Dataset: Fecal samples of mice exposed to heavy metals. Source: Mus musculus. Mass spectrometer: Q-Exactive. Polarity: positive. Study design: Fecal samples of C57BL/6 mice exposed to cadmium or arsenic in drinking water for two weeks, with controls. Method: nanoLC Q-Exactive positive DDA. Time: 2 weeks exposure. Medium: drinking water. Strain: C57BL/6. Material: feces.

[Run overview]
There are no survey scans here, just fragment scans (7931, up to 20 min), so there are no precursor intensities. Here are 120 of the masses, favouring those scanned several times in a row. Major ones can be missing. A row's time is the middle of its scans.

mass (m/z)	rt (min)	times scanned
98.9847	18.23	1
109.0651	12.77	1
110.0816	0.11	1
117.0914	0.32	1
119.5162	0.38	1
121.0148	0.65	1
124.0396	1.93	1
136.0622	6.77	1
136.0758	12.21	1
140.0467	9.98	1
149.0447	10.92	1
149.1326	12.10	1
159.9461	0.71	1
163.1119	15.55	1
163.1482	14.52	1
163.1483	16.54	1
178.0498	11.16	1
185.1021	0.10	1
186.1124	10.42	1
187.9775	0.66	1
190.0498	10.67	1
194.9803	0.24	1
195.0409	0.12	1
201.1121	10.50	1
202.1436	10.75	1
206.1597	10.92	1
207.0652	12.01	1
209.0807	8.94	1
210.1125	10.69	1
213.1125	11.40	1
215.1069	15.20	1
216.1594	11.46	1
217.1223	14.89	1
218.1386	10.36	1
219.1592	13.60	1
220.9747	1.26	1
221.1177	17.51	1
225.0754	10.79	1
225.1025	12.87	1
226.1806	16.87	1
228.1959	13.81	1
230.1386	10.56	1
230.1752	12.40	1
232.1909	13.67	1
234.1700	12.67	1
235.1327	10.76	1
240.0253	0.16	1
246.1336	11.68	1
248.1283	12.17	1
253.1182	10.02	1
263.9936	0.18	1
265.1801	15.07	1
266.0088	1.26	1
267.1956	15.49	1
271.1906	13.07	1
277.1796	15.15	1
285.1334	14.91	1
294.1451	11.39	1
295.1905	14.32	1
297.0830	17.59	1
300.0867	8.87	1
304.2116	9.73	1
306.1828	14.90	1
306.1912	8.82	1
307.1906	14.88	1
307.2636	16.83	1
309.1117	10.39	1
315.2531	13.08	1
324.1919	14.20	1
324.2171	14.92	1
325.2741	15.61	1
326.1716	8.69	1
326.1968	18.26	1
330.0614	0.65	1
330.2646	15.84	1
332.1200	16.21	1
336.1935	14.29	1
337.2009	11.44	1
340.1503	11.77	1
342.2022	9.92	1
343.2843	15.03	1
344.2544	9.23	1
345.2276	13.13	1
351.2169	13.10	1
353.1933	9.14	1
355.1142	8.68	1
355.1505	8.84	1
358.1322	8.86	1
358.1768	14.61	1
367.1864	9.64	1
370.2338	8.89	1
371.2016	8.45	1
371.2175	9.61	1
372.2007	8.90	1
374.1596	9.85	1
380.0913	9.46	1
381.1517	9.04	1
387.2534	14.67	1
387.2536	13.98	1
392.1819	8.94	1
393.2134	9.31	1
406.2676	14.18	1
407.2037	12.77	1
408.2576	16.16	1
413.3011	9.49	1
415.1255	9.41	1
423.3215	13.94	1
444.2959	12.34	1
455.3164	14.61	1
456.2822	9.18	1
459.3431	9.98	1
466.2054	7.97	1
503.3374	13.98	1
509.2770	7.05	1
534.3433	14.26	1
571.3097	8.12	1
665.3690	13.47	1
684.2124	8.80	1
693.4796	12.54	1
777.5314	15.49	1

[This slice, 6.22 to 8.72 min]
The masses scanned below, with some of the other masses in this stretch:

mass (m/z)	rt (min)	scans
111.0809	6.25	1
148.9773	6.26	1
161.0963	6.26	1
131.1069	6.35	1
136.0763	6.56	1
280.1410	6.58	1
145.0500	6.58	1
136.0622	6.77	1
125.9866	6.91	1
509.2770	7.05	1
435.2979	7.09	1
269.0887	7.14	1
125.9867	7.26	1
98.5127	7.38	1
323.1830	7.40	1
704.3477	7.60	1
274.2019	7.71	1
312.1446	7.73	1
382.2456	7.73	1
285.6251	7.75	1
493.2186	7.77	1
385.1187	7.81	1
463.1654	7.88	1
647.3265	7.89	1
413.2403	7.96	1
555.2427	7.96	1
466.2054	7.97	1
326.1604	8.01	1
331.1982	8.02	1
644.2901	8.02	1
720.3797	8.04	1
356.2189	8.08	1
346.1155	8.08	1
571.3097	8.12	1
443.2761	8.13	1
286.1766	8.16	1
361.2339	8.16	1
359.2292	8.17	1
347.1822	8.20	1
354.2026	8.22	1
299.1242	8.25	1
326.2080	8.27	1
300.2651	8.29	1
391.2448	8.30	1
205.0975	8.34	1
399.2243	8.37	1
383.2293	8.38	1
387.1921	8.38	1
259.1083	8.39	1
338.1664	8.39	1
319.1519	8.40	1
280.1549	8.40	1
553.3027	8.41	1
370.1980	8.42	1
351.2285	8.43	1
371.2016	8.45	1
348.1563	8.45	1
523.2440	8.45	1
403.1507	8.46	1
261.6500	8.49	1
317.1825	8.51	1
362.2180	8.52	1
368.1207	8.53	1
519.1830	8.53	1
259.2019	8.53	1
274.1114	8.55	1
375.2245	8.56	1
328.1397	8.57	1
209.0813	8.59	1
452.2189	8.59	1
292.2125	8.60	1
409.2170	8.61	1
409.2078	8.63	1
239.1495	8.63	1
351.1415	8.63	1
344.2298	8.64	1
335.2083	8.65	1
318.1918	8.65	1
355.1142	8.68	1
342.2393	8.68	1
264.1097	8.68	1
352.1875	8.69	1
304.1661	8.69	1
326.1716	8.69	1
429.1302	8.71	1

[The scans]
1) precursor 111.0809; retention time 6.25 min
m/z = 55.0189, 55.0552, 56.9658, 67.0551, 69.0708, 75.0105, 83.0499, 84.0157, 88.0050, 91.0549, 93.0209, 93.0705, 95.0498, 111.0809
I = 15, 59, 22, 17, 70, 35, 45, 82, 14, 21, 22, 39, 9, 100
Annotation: Ion C7H11O+, likely [M+H]+ of C7H10O; structure open. Estimated probability 0.80.
Fragment ions:
  55.0189 = C3H3O+ (loss of C4H8)
  55.0552 = C4H7+ (loss of C3H4O)
  67.0551 = C5H7+ (loss of C2H4O)
  69.0708 = C5H9+ (loss of C2H2O)
  83.0499 = C5H7O+ (loss of C2H4)
  93.0705 = C7H9+ (loss of H2O)
  95.0498 = C6H7O+ (loss of CH4)
  111.0809 = C7H11O+ (precursor)

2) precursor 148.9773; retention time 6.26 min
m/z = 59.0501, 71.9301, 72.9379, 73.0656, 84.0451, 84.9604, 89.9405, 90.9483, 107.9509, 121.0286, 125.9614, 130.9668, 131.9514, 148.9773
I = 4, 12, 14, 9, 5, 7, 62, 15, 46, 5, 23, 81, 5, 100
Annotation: Probably not a sample metabolite as such: iron adduct ion, FeC2H7NO3+. Estimated probability 0.97.

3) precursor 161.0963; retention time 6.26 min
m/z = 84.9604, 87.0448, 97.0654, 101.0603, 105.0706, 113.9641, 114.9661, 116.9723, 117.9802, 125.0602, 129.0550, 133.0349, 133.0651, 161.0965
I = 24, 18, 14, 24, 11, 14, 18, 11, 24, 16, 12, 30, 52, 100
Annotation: Ion formula C11H13O+; adduct and structure open.

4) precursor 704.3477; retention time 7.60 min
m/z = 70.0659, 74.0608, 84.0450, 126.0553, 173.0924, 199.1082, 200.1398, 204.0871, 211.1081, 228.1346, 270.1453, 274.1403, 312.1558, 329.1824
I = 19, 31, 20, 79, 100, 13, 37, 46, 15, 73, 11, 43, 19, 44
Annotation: Ion C29H50N7O13+, likely [M+H]+ of C29H49N7O13; structure open. Estimated probability 0.93.
Fragment ions:
  70.0659 = C4H8N+
  74.0608 = C3H8NO+
  84.0450 = C4H6NO+
  126.0553 = C6H8NO2+
  173.0924 = C7H13N2O3+
  199.1082 = C9H15N2O3+
  200.1398 = C9H18N3O2+
  204.0871 = C8H14NO5+
  211.1081 = C10H15N2O3+
  228.1346 = C10H18N3O3+
  270.1453 = C12H20N3O4+
  274.1403 = C11H20N3O5+
  312.1558 = C14H22N3O5+

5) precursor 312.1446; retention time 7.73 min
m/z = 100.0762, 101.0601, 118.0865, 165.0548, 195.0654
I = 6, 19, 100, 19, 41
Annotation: Ion formula probably C15H22NO6+. Estimated probability 0.66.
Fragment ions:
  100.0762 = C5H10NO+
  101.0601 = C5H9O2+
  118.0865 = C5H12NO2+ (loss of C10H10O4)
  165.0548 = C9H9O3+ (loss of C6H13NO3)
  195.0654 = C10H11O4+ (loss of C5H11NO2)

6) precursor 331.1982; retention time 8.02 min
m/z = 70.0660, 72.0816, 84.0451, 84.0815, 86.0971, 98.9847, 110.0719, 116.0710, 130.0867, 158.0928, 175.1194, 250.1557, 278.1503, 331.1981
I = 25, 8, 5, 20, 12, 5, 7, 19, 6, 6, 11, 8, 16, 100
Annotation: Ion formula probably C14H27N4O5+. Estimated probability 0.83.
Fragment ions:
  70.0660 = C4H8N+
  72.0816 = C4H10N+
  84.0451 = C4H6NO+
  84.0815 = C5H10N+
  86.0971 = C5H12N+
  110.0719 = C5H8N3+
  116.0710 = C5H10NO2+
  130.0867 = C6H12NO2+
  158.0928 = C6H12N3O2+ (loss of C8H15NO3)
  175.1194 = C6H15N4O2+ (loss of C8H12O3)
  250.1557 = C13H20N3O2+
  278.1503 = C14H20N3O3+ (loss of 2 H2O + NH3)
  331.1981 = C14H27N4O5+ (precursor)

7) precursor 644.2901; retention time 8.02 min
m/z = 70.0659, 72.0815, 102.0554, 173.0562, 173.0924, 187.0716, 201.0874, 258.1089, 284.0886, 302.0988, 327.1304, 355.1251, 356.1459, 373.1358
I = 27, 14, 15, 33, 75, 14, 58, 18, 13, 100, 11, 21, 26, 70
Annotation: By mass alone: 173.0924 C7H13N2O3+, 173.0562 C6H9N2O4+, 102.0554 C4H8NO2+, 72.0815 C4H10N+, 70.0659 C4H8N+. Often a marker: 70.0659 (proline immonium); isomers are possible. No confident formula. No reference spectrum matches.

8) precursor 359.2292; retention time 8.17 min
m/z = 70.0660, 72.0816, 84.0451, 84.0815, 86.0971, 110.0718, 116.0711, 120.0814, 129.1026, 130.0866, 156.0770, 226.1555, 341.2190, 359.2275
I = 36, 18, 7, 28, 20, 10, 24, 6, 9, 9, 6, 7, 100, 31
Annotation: Ion formula probably C16H31N4O5+. The call may need more than this one scan. Estimated probability 0.57.
Fragment ions:
  70.0660 = C4H8N+
  72.0816 = C4H10N+
  84.0451 = C4H6NO+
  84.0815 = C5H10N+
  86.0971 = C5H12N+
  110.0718 = C5H8N3+
  116.0711 = C5H10NO2+
  120.0814 = C8H10N+
  129.1026 = C6H13N2O+
  130.0866 = C6H12NO2+
  156.0770 = C6H10N3O2+
  226.1555 = C11H20N3O2+ (loss of C5H11NO3)
  341.2190 = C16H29N4O4+ (loss of H2O)
  359.2275 = C16H31N4O5+ (precursor)

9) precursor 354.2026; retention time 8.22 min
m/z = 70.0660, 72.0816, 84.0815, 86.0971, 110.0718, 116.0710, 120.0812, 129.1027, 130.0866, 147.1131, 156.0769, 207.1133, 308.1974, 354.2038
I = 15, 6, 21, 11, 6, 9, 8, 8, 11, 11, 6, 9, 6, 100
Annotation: Ion formula C17H28N3O5+; adduct and structure open. A better scan would help confirm this. Estimated probability 0.94.
Fragment ions:
  70.0660 = C4H8N+
  72.0816 = C4H10N+
  84.0815 = C5H10N+
  86.0971 = C5H12N+
  110.0718 = C5H8N3+
  116.0710 = C5H10NO2+
  120.0812 = C8H10N+
  129.1027 = C6H13N2O+
  130.0866 = C6H12NO2+
  147.1131 = C6H15N2O2+
  156.0769 = C6H10N3O2+ (loss of C11H18O3)
  207.1133 = C11H15N2O2+ (loss of C6H13NO3)
  308.1974 = C16H26N3O3+ (loss of CH2O2)
  354.2038 = C17H28N3O5+ (precursor)

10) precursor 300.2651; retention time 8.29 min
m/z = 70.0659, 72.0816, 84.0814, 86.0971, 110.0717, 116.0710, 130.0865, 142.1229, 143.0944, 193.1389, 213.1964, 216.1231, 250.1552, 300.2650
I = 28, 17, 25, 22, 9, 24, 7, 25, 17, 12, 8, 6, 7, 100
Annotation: By mass alone: 116.0710 C5H10NO2+, 86.0971 C5H12N+, 84.0814 C5H10N+, 72.0816 C4H10N+, 70.0659 C4H8N+. Often a marker: 86.0971 (leucine or isoleucine immonium), 84.0814 (lysine or pipecolate immonium), 70.0659 (proline immonium); isomers are possible. Tentative formulas, best first: C16H34N3O2+ 0.30. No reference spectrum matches.

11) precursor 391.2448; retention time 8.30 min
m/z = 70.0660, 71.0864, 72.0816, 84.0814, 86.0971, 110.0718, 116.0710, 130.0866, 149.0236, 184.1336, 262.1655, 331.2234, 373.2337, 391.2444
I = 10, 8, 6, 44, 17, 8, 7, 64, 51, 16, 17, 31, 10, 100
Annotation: Ion C18H35N2O7+, likely [M+H]+ of C18H34N2O7; structure open. Estimated probability 0.98.
Fragment ions:
  70.0660 = C4H8N+
  71.0864 = C5H11+
  72.0816 = C4H10N+
  84.0814 = C5H10N+
  86.0971 = C5H12N+
  116.0710 = C5H10NO2+
  130.0866 = C6H12NO2+
  149.0236 = C8H5O3+
  184.1336 = C10H18NO2+
  262.1655 = C12H24NO5+ (loss of C6H11NO2)
  331.2234 = C16H31N2O5+ (loss of C2H4O2)
  373.2337 = C18H33N2O6+ (loss of H2O)
  391.2444 = C18H35N2O7+ (precursor)

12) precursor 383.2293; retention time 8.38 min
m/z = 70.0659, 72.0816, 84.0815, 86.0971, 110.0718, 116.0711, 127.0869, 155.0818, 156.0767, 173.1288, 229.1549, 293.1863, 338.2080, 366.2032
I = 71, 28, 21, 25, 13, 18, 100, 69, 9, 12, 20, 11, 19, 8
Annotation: Ion C18H31N4O5+, likely [M+H]+ of C18H30N4O5; structure open. Estimated probability 0.98.
Fragment ions:
  70.0659 = C4H8N+
  72.0816 = C4H10N+
  84.0815 = C5H10N+
  86.0971 = C5H12N+
  110.0718 = C5H8N3+
  116.0711 = C5H10NO2+
  127.0869 = C6H11N2O+
  155.0818 = C7H11N2O2+
  156.0767 = C6H10N3O2+
  173.1288 = C8H17N2O2+
  229.1549 = C11H21N2O3+ (loss of C7H10N2O2)
  293.1863 = C16H25N2O3+ (loss of C2H6N2O2)
  338.2080 = C17H28N3O4+ (loss of CH3NO)
  366.2032 = C18H28N3O5+ (loss of NH3)

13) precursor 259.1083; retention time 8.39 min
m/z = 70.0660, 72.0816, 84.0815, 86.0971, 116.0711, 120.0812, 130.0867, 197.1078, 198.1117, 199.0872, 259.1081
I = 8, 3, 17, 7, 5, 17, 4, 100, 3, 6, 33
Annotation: Ion formula probably C14H15N2O3+. Estimated probability 0.83.
Fragment ions:
  70.0660 = C4H8N+ (loss of C10H7NO3)
  84.0815 = C5H10N+ (loss of C9H5NO3)
  116.0711 = C5H10NO2+ (loss of C9H5NO)
  120.0812 = C8H10N+ (loss of C6H5NO3)
  197.1078 = C13H13N2+ (loss of CH2O3)
  199.0872 = C12H11N2O+ (loss of C2H4O2)
  259.1081 = C14H15N2O3+ (precursor)

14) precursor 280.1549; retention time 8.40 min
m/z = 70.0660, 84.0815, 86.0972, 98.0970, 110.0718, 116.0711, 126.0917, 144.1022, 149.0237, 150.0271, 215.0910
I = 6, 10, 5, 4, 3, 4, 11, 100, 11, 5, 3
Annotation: Ion formula C15H22NO4+; adduct and structure open. Estimated probability 1.00.
Fragment ions:
  70.0660 = C4H8N+
  84.0815 = C5H10N+ (loss of C10H12O4)
  86.0972 = C5H12N+ (loss of C10H10O4)
  116.0711 = C5H10NO2+ (loss of C10H12O2)
  126.0917 = C7H12NO+ (loss of C8H10O3)
  144.1022 = C7H14NO2+ (loss of C8H8O2)
  149.0237 = C8H5O3+ (loss of C7H17NO)

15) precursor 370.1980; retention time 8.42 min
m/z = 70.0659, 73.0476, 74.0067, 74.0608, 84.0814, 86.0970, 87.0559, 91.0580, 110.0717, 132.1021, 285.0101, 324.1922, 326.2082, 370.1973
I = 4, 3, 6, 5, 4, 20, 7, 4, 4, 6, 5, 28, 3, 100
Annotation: Ion formula probably C17H28N3O6+. Another ion of the same compound would help confirm this. Estimated probability 0.56.
Fragment ions:
  70.0659 = C4H8N+
  74.0608 = C3H8NO+
  84.0814 = C5H10N+
  86.0970 = C5H12N+
  87.0559 = C3H7N2O+
  110.0717 = C5H8N3+
  132.1021 = C6H14NO2+
  324.1922 = C16H26N3O4+ (loss of CH2O2)
  326.2082 = C16H28N3O4+ (loss of CO2)
  370.1973 = C17H28N3O6+ (precursor)

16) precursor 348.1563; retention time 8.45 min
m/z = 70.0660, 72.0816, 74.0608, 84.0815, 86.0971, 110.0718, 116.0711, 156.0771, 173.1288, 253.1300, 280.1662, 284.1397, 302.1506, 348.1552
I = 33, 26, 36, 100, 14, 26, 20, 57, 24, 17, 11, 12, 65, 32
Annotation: Ion C17H22N3O5+; neutral C17H21N3O5, RDBE 9; structure open.
Fragment ions:
  70.0660 = C4H8N+
  72.0816 = C4H10N+
  74.0608 = C3H8NO+
  84.0815 = C5H10N+
  86.0971 = C5H12N+
  110.0718 = C5H8N3+
  116.0711 = C5H10NO2+
  156.0771 = C6H10N3O2+ (loss of C11H12O3)
  173.1288 = C8H17N2O2+ (loss of C9H5NO3)
  284.1397 = C16H18N3O2+ (loss of CH2O2 + H2O)
  302.1506 = C16H20N3O3+ (loss of CH2O2)
  348.1552 = C17H22N3O5+ (precursor)

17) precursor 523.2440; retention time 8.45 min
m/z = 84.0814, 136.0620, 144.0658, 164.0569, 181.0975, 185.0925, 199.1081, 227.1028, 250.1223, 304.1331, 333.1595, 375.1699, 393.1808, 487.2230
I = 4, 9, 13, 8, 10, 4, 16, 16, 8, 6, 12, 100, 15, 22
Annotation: Precursor loses 2 H2O to 487.2230. Tentative formulas, best first: C29H35N2O7+ 0.83. The first would be C29H34N2O7 as [M+H]+. Assuming C29H35N2O7+: peaks explained: 487.2230 C29H31N2O5+, 393.1808 C23H25N2O4+, 333.1595 C21H21N2O2+, 304.1331 C20H18NO2+, 227.1028 C10H15N2O4+, 199.1081 C9H15N2O3+, 181.0975 C9H13N2O2+, 164.0569 C5H10NO5+, 144.0658 C6H10NO3+, 136.0620 C4H10NO4+. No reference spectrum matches.

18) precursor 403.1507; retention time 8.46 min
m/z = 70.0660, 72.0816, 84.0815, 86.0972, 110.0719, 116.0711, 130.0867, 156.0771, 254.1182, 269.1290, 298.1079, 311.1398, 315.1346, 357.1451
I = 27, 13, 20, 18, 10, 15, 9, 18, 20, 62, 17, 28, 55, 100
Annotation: Ion C20H23N2O7+, likely [M+H]+ of C20H22N2O7; structure open. Estimated probability 0.95.
Fragment ions:
  70.0660 = C4H8N+
  72.0816 = C4H10N+
  84.0815 = C5H10N+
  86.0972 = C5H12N+
  116.0711 = C5H10NO2+
  130.0867 = C6H12NO2+
  254.1182 = C16H16NO2+ (loss of C4H7NO5)
  269.1290 = C16H17N2O2+ (loss of C4H6O5)
  298.1079 = C17H16NO4+ (loss of C3H7NO3)
  311.1398 = C18H19N2O3+ (loss of C2H4O4)
  315.1346 = C17H19N2O4+ (loss of C3H4O3)
  357.1451 = C19H21N2O5+ (loss of CH2O2)

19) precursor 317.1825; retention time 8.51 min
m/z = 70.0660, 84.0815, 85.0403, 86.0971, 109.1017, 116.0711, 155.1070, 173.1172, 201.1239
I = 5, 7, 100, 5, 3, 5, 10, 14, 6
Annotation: Formula only (level 4): C13H24N4O5, [M+H]+.
Fragment ions:
  70.0660 = C4H8N+
  84.0815 = C5H10N+
  85.0403 = C3H5N2O+
  86.0971 = C5H12N+
  116.0711 = C5H10NO2+
  155.1070 = C9H15O2+ (loss of C4H10N4O3)
  173.1172 = C9H17O3+ (loss of C4H8N4O2)
  201.1239 = C9H17N2O3+ (loss of C4H8N2O2)

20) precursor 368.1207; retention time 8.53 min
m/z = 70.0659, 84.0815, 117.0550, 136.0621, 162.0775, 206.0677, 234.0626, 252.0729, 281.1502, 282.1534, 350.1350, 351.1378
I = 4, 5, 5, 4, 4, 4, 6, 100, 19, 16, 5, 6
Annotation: Ion C14H18N5O7+, likely [M+H]+ of C14H17N5O7; structure open. Estimated probability 0.99.
Possible structures for C14H17N5O7 [M+H]+ (probability):
  O=C(O)CC(Nc1ncnc2c1ncn2C1CC(O)C(CO)O1)C(=O)O (in silico): 22%
  none of these: 78%
Fragment ions:
  84.0815 = C5H10N+
  117.0550 = C5H9O3+
  136.0621 = C5H6N5+
  206.0677 = C8H8N5O2+ (loss of C6H10O5)
  252.0729 = C9H10N5O4+ (loss of C5H8O3)

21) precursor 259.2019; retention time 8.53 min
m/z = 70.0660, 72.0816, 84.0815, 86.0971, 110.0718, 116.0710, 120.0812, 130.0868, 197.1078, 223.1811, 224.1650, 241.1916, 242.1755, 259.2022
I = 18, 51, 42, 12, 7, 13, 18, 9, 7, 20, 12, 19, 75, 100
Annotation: Ion C13H27N2O3+, likely [M+H]+ of C13H26N2O3; structure open. Estimated probability 0.98.
Possible structures for C13H26N2O3 [M+H]+ (probability):
  NCCCCNC(=O)CCCCCCCC(=O)O (in silico): 15%
  none of these: 85%
Fragment ions:
  70.0660 = C4H8N+ (loss of C9H19NO3)
  72.0816 = C4H10N+ (loss of C9H17NO3)
  84.0815 = C5H10N+ (loss of C8H17NO3)
  86.0971 = C5H12N+ (loss of C8H15NO3)
  116.0710 = C5H10NO2+ (loss of C8H17NO)
  120.0812 = C8H10N+
  130.0868 = C6H12NO2+ (loss of C7H15NO)
  223.1811 = C13H23N2O+ (loss of 2 H2O)
  224.1650 = C13H22NO2+ (loss of H2O + NH3)
  241.1916 = C13H25N2O2+ (loss of H2O)
  242.1755 = C13H24NO3+ (loss of NH3)
  259.2022 = C13H27N2O3+ (precursor)

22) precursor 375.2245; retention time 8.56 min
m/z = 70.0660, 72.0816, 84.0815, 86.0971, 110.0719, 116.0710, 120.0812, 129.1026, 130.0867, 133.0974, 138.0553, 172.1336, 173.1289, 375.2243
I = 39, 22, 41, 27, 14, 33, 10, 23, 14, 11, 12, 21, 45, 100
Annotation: Ion C16H31N4O6+, likely [M+H]+ of C16H30N4O6; structure open. Estimated probability 0.95.
Fragment ions:
  70.0660 = C4H8N+
  72.0816 = C4H10N+
  84.0815 = C5H10N+
  86.0971 = C5H12N+
  110.0719 = C5H8N3+
  116.0710 = C5H10NO2+
  120.0812 = C8H10N+
  129.1026 = C6H13N2O+
  130.0867 = C6H12NO2+
  133.0974 = C5H13N2O2+
  138.0553 = C7H8NO2+
  172.1336 = C9H18NO2+
  173.1289 = C8H17N2O2+
  375.2243 = C16H31N4O6+ (precursor)

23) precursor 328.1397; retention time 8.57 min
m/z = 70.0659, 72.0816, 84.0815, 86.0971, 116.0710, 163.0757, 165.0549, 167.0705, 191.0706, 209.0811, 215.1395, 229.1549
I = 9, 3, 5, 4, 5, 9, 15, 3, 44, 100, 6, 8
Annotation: Ion formula C15H22NO7+; adduct and structure open. Estimated probability 1.00.
Fragment ions:
  70.0659 = C4H8N+
  84.0815 = C5H10N+
  86.0971 = C5H12N+
  116.0710 = C5H10NO2+
  163.0757 = C10H11O2+ (loss of C5H11NO5)
  165.0549 = C9H9O3+ (loss of C6H13NO4)
  191.0706 = C11H11O3+ (loss of C4H11NO4)
  209.0811 = C11H13O4+ (loss of C4H9NO3)

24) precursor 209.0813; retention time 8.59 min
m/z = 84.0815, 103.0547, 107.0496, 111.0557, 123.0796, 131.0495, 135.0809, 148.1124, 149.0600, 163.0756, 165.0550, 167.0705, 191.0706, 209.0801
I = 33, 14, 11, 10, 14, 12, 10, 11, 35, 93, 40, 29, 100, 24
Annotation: Precursor loses H2O to 191.0706, C2H2O to 167.0705, CH2O2 to 163.0756, C2H4O2 to 149.0600. By mass alone: 107.0496 C7H7O+, 103.0547 C8H7+. No confident formula. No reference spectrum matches.

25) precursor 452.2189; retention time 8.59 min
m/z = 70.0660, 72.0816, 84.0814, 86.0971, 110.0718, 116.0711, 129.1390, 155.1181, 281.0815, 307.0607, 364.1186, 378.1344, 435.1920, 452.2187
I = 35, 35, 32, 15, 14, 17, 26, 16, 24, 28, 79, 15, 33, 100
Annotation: Ion formula probably C25H30N3O5+. Another ion of the same compound would help confirm this. Estimated probability 0.68.
Fragment ions:
  70.0660 = C4H8N+
  72.0816 = C4H10N+
  84.0814 = C5H10N+
  86.0971 = C5H12N+
  110.0718 = C5H8N3+
  116.0711 = C5H10NO2+
  129.1390 = C7H17N2+
  155.1181 = C8H15N2O+
  281.0815 = C17H13O4+ (loss of C8H17N3O)
  307.0607 = C18H11O5+ (loss of C7H19N3)
  364.1186 = C21H18NO5+ (loss of C4H12N2)
  378.1344 = C22H20NO5+ (loss of C3H10N2)
  435.1920 = C25H27N2O5+ (loss of NH3)
  452.2187 = C25H30N3O5+ (precursor)

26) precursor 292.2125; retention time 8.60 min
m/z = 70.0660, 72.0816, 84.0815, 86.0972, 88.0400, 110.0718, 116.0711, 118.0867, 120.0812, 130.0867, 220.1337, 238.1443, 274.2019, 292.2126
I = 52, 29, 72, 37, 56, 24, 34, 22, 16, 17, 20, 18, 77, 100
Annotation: Ion C14H30NO5+, likely [M+H]+ of C14H29NO5; structure open. Estimated probability 0.82.
Fragment ions:
  70.0660 = C4H8N+
  72.0816 = C4H10N+
  84.0815 = C5H10N+
  86.0972 = C5H12N+
  88.0400 = C3H6NO2+
  116.0711 = C5H10NO2+ (loss of C9H20O3)
  118.0867 = C5H12NO2+ (loss of C9H18O3)
  120.0812 = C8H10N+
  130.0867 = C6H12NO2+ (loss of C8H18O3)
  274.2019 = C14H28NO4+ (loss of H2O)
  292.2126 = C14H30NO5+ (precursor)

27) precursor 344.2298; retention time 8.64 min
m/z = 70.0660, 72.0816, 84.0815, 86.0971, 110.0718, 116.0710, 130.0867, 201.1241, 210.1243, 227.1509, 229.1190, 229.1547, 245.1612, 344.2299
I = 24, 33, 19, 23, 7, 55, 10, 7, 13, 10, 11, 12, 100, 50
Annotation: Ion C15H30N5O4+, likely [M+H]+ of C15H29N5O4; structure open. Estimated probability 0.99.
Possible structures for C15H29N5O4 [M+H]+ (probability):
  CCCC(=O)NC(CCCNC(=N)N)C(=O)NC(C(=O)O)C(C)C (in silico): 8%
  CC(C)C(=O)NC(CCCNC(=N)N)C(=O)NC(C(=O)O)C(C)C (in silico): 3%
  none of these: 89%
Fragment ions:
  70.0660 = C4H8N+
  72.0816 = C4H10N+
  84.0815 = C5H10N+
  86.0971 = C5H12N+
  110.0718 = C5H8N3+
  116.0710 = C5H10NO2+
  130.0867 = C6H12NO2+
  201.1241 = C9H17N2O3+ (loss of C6H13N3O)
  210.1243 = C10H16N3O2+ (loss of C5H14N2O2)
  227.1509 = C10H19N4O2+ (loss of C5H11NO2)
  229.1190 = C10H17N2O4+ (loss of C5H13N3)
  229.1547 = C11H21N2O3+ (loss of C4H9N3O)
  245.1612 = C10H21N4O3+ (loss of C5H9NO)
  344.2299 = C15H30N5O4+ (precursor)

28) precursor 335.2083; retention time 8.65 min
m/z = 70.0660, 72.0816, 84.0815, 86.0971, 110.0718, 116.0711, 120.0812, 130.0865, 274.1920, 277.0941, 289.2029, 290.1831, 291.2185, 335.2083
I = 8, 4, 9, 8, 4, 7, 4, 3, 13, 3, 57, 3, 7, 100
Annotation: Level 4: C17H26N4O3 | [M+H]+.
Fragment ions:
  70.0660 = C4H8N+
  72.0816 = C4H10N+
  84.0815 = C5H10N+
  86.0971 = C5H12N+
  110.0718 = C5H8N3+
  116.0711 = C5H10NO2+
  120.0812 = C8H10N+
  130.0865 = C6H12NO2+
  274.1920 = C16H24N3O+ (loss of CH3NO2)
  289.2029 = C16H25N4O+ (loss of CH2O2)
  291.2185 = C16H27N4O+ (loss of CO2)
  335.2083 = C17H27N4O3+ (precursor)

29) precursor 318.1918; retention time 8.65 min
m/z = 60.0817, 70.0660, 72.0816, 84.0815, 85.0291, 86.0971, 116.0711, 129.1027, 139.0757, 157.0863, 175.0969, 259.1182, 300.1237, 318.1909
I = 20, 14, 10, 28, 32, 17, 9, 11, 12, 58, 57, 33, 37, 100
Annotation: [M+H]+ of CAR 8:1;O2, C15H27NO6 (rule-based lipid annotation). The places of the oxygens and of any double bond are not determined.
Fragment ions:
  60.0817 = C3H10N+
  70.0660 = C4H8N+
  72.0816 = C4H10N+
  84.0815 = C5H10N+
  85.0291 = C4H5O2+
  86.0971 = C5H12N+
  116.0711 = C5H10NO2+
  139.0757 = C8H11O2+ (loss of C7H17NO4)
  157.0863 = C8H13O3+ (loss of C7H15NO3)
  175.0969 = C8H15O4+ (loss of C7H13NO2)
  259.1182 = C12H19O6+ (loss of C3H9N)
  318.1909 = C15H28NO6+ (precursor)

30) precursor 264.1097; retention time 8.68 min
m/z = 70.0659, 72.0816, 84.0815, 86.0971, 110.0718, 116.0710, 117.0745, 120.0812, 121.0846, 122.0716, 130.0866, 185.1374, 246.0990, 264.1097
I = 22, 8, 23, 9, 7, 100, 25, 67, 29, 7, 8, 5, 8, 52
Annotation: C11H14N5O3+ fits the precursor's mass; [M+H]+ of C11H13N5O3. Structure not assigned.
Fragment ions:
  70.0659 = C4H8N+ (loss of C7H6N4O3)
  72.0816 = C4H10N+ (loss of C7H4N4O3)
  84.0815 = C5H10N+ (loss of C6H4N4O3)
  110.0718 = C5H8N3+ (loss of C6H6N2O3)
  116.0710 = C5H10NO2+ (loss of C6H4N4O)
  120.0812 = C8H10N+ (loss of C3H4N4O3)
  122.0716 = C6H8N3+ (loss of C5H6N2O3)
  246.0990 = C11H12N5O2+ (loss of H2O)
  264.1097 = C11H14N5O3+ (precursor)

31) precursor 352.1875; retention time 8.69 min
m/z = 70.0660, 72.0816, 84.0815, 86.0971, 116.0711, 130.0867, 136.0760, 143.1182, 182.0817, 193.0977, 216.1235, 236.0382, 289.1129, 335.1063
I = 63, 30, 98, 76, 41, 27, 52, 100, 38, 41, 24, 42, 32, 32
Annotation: Ion C17H26N3O5+, likely [M+H]+ of C17H25N3O5; structure open. Estimated probability 0.93.
Possible structures for C17H25N3O5 [M+H]+ (probability):
  Gly-Leu-Tyr, CC(C)CC(NC(=O)CN)C(=O)NC(Cc1ccc(O)cc1)C(=O)O: 14%
  Gly-Ile-Tyr, CCC(C)C(NC(=O)CN)C(=O)NC(Cc1ccc(O)cc1)C(=O)O: 5%
  none of these: 81%
Fragment ions:
  70.0660 = C4H8N+
  72.0816 = C4H10N+
  84.0815 = C5H10N+
  86.0971 = C5H12N+
  116.0711 = C5H10NO2+
  130.0867 = C6H12NO2+
  136.0760 = C8H10NO+
  143.1182 = C7H15N2O+
  182.0817 = C9H12NO3+ (loss of C8H14N2O2)
  193.0977 = C10H13N2O2+ (loss of C7H13NO3)
  216.1235 = C10H18NO4+ (loss of C7H8N2O)

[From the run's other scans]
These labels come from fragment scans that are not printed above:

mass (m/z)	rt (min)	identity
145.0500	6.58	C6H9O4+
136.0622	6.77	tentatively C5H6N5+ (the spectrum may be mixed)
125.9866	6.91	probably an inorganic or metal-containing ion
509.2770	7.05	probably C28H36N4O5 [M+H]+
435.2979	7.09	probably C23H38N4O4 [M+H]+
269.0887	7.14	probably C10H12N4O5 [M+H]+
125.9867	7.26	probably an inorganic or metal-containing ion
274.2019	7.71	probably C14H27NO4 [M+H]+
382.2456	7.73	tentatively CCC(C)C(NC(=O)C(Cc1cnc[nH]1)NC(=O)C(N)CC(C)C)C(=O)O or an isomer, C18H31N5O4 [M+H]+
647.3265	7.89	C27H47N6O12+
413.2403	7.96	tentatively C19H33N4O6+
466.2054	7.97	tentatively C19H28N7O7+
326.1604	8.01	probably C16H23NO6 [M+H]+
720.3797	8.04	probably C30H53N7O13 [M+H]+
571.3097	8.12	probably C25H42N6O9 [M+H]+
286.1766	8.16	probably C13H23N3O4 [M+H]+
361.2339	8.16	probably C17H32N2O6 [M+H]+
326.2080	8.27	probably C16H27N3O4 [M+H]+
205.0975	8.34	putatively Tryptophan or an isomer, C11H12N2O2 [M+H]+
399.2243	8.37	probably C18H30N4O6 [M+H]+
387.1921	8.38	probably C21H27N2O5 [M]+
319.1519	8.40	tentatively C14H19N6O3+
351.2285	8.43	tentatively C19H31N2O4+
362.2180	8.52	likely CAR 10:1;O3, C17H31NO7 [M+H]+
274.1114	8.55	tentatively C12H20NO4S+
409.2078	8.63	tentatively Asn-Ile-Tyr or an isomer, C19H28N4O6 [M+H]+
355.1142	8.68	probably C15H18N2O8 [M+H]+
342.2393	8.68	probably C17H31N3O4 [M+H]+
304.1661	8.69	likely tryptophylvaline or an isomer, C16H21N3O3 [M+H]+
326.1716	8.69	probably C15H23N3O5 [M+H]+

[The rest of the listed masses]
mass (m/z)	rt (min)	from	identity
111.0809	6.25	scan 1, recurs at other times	probably C7H10O [M+H]+ (perhaps background, or a peak's tail)
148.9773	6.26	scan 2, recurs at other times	probably an iron adduct ion (perhaps background, or a peak's tail)
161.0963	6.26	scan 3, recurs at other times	probably C11H13O+ (perhaps background, or a peak's tail)
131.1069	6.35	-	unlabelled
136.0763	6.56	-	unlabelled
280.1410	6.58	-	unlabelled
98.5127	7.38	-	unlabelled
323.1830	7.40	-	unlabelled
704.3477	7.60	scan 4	probably C29H49N7O13 [M+H]+
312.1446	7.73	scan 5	tentatively C15H22NO6+
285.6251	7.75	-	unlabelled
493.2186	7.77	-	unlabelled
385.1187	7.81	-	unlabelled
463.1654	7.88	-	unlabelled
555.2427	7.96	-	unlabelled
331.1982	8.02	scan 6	tentatively C14H27N4O5+
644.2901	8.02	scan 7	unlabelled
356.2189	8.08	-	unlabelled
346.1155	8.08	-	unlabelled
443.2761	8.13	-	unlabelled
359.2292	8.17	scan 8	tentatively C16H31N4O5+
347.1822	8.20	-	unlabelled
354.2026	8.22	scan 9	probably C17H28N3O5+
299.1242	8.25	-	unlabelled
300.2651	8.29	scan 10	unlabelled
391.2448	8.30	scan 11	probably C18H34N2O7 [M+H]+
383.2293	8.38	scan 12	probably C18H30N4O5 [M+H]+
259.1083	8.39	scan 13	tentatively C14H15N2O3+
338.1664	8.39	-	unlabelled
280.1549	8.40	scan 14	C15H22NO4+
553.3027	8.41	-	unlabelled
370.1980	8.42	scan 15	tentatively C17H28N3O6+
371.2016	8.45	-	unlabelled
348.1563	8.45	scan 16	C17H22N3O5+
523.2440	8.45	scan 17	unlabelled
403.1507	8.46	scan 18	probably C20H22N2O7 [M+H]+
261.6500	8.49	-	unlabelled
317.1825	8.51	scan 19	probably C13H24N4O5 [M+H]+
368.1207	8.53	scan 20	probably C14H17N5O7 [M+H]+
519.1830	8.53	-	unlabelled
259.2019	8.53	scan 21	probably C13H26N2O3 [M+H]+
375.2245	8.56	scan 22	probably C16H30N4O6 [M+H]+
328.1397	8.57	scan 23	C15H22NO7+
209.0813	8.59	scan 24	unlabelled
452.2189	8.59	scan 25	tentatively C25H30N3O5+
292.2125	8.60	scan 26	probably C14H29NO5 [M+H]+
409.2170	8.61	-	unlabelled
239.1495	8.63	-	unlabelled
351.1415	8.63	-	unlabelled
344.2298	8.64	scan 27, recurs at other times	probably C15H29N5O4 [M+H]+ (perhaps background, or a peak's tail)
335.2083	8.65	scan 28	probably C17H26N4O3 [M+H]+
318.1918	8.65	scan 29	CAR 8:1;O2, C15H27NO6 [M+H]+
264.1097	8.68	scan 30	probably C11H13N5O3 [M+H]+
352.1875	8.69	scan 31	probably C17H25N3O5 [M+H]+
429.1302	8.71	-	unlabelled